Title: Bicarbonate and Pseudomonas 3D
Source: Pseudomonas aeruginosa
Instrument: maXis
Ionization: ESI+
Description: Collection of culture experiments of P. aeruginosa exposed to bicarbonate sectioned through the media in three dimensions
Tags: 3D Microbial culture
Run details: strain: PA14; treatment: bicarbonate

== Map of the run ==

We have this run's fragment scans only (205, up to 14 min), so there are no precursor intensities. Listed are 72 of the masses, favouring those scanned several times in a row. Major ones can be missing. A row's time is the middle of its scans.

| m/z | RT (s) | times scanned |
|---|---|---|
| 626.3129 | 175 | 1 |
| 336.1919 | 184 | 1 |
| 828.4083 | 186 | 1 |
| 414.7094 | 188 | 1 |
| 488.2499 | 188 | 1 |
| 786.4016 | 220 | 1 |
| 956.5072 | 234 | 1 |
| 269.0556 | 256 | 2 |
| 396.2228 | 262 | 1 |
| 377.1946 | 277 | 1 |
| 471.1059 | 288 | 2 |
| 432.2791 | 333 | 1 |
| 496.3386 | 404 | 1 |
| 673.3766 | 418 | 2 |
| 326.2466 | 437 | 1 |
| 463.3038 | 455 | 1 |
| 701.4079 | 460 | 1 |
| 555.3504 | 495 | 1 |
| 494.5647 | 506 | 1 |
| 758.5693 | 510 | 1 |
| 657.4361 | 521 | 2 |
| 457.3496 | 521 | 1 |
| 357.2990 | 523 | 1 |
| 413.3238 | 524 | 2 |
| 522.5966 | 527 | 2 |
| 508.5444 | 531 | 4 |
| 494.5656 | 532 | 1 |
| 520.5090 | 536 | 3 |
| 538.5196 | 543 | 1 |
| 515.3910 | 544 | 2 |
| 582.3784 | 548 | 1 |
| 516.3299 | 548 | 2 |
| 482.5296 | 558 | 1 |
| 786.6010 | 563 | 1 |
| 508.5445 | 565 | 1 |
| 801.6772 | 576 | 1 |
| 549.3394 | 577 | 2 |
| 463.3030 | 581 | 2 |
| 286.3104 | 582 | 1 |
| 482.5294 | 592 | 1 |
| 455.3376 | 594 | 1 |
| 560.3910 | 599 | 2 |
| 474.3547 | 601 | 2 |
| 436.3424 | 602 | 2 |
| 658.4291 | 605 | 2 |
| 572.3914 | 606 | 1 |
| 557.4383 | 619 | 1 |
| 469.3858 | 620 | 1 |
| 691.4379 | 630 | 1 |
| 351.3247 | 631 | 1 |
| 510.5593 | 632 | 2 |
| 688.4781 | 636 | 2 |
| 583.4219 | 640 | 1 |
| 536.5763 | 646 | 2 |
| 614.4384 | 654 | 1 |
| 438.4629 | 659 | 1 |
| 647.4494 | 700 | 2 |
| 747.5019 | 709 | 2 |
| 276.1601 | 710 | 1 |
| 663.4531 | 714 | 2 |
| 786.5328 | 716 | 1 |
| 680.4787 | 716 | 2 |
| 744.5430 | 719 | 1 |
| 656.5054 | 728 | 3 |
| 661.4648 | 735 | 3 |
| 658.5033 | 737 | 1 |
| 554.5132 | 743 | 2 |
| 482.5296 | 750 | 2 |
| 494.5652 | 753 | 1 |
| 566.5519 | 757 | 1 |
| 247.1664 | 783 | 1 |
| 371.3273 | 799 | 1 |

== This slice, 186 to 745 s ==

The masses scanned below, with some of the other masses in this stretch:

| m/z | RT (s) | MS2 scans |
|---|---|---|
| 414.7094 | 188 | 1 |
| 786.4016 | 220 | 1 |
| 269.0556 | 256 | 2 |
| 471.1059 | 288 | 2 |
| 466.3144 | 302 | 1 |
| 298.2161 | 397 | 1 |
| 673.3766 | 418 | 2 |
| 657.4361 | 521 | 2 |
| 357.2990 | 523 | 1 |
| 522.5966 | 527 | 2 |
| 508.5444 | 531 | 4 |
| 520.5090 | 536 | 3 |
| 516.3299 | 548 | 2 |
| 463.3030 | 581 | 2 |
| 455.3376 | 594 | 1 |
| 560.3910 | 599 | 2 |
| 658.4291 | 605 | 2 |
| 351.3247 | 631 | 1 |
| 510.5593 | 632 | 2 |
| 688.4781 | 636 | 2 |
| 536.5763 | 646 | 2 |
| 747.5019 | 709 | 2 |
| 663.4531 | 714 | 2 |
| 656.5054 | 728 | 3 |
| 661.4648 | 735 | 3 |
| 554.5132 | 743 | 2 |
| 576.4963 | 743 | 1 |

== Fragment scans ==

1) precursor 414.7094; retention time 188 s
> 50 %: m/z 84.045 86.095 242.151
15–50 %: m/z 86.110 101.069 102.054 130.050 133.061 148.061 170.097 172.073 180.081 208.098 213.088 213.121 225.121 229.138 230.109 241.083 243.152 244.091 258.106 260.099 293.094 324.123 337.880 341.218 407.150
Low-mass fragments fit 170.097 C12H12N+, 130.050 C5H8NO3+, 102.054 C4H8NO2+, 86.095 C5H12N+, 84.045 C4H6NO+. Possible markers: 86.095 (leucine or isoleucine immonium), 84.045 (glutamate or glutamine fragment). No formula scored well. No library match.

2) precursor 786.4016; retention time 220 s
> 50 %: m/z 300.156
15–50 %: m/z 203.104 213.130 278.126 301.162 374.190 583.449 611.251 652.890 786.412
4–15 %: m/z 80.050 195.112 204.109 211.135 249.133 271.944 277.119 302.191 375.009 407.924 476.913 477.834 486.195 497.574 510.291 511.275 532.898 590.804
Low-mass fragments fit 80.050 C5H6N+. No formula scored well. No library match.

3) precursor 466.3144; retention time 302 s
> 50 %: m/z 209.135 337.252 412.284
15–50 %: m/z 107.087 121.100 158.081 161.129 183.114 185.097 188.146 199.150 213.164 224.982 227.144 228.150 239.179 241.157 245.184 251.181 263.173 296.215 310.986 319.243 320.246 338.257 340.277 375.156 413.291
Likely glycocholic acid, CC(CCC(=O)NCC(=O)O)C1CCC2C3C(O)CC4CC(O)CCC4(C)C3CC(O)C12C (C26H43NO6, [M+H]+). Class: Steroids and steroid derivatives.
Assigned peaks:
  m/z 121.100 C9H13+
  m/z 158.081 C7H12NO3+ (*C(C)CCC(=O)NCC(=O)O)
  m/z 185.097 C13H13O+
  m/z 213.164 C16H21+
  m/z 227.144 C16H19O+
  m/z 228.150 C16H20O+•
  m/z 239.179 C18H23+
  m/z 241.157 C17H21O+
  m/z 251.181 C19H23+
  m/z 319.243 C24H31+
  m/z 337.252 C24H33O+
  m/z 340.277 C24H36O+•
  m/z 412.284 C26H38NO3+ (loss of 3 H2O)
  m/z 413.291 C23H41O6+ (loss of C3H3N)
Structure candidates for C26H43NO6 [M+H]+, most likely first:
  glycocholic acid, CC(CCC(=O)NCC(=O)O)C1CCC2C3C(O)CC4CC(O)CCC4(C)C3CC(O)C12C: 0.77
  CC(CCC(=O)NCC(=O)O)C1CCC2C3(O)CCC4CC(O)CCC4(C)C3CC(O)C12C: 0.08
  not listed: 0.15

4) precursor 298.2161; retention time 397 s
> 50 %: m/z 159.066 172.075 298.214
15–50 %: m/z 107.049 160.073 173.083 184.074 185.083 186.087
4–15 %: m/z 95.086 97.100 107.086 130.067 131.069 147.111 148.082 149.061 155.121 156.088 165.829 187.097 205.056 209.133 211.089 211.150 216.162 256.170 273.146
Likely formula C20H27NO ([M+H]+, ion C20H28NO+).

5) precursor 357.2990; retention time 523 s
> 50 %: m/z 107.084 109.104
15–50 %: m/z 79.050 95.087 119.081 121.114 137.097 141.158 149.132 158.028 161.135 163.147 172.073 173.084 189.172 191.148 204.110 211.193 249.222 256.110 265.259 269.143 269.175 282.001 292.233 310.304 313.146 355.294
Tentative composition C21H41O4+.

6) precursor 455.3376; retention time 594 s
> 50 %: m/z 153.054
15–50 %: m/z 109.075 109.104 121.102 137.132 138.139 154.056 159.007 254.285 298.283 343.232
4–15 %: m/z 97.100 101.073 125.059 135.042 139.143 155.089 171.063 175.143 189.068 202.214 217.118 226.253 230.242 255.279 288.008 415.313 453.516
Low-mass fragments fit 121.102 C9H13+. No formula scored well. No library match.

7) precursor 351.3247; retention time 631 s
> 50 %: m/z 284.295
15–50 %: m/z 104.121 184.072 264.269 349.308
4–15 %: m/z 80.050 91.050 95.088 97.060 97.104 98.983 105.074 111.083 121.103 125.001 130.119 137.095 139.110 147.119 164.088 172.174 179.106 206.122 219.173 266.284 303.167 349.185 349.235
Low-mass fragments fit 80.050 C5H6N+. No formula scored well. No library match.

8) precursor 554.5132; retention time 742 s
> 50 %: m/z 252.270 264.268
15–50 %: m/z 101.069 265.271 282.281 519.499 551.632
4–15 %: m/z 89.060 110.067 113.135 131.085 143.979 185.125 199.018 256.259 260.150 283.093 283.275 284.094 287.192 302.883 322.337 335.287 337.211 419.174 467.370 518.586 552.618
Likely the lipid Cer 34:1;O3 (C34H67NO4, [M+H]+).
Assigned peaks:
  m/z 131.085 C10H11+
  m/z 252.270 C17H34N+
  m/z 264.268 C18H34N+

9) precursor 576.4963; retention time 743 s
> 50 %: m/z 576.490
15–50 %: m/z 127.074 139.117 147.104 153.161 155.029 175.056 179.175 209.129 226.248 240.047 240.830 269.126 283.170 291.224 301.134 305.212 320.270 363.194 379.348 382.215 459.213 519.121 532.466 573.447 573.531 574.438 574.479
Comes out with scan 8, and together they fit one molecule, C34H67NO4, as [M+H]+ there and [M+Na]+ here. That would make the ion C34H67NNaO4+.

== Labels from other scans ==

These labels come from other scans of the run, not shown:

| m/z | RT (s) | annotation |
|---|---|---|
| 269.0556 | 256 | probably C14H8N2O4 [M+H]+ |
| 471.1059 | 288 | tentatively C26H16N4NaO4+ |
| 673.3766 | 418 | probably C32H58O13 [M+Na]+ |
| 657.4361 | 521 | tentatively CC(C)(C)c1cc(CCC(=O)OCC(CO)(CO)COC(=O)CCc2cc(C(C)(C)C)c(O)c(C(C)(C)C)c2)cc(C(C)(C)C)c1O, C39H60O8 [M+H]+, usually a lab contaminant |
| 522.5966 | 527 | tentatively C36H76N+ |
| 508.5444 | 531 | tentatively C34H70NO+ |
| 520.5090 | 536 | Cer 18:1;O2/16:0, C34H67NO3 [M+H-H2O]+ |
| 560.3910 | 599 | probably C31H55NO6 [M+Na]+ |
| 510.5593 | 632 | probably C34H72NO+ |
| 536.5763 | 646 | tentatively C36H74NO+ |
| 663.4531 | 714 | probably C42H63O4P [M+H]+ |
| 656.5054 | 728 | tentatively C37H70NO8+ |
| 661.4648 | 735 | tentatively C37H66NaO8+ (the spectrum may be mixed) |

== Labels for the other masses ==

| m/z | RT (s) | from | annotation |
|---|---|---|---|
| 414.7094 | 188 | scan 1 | no label |
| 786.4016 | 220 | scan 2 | no label |
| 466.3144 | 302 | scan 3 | likely glycocholic acid, C26H43NO6 [M+H]+ |
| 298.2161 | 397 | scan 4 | probably C20H27NO [M+H]+ |
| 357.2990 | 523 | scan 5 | tentatively C21H41O4+ |
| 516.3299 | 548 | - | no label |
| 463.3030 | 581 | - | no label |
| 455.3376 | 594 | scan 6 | no label |
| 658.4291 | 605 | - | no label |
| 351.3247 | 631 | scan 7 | no label |
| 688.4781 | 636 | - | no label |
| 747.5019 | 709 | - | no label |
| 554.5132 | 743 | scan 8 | likely Cer 34:1;O3, C34H67NO4 [M+H]+ |
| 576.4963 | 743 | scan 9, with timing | probably [M+Na]+ of the molecule that gives 554.5132 (likely Cer 34:1;O3) |

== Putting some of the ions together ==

- At 743 s, 2 masses probably come from one molecule, likely Cer 34:1;O3 (C34H67NO4): 554.5132 [M+H]+ and 576.4963 [M+Na]+.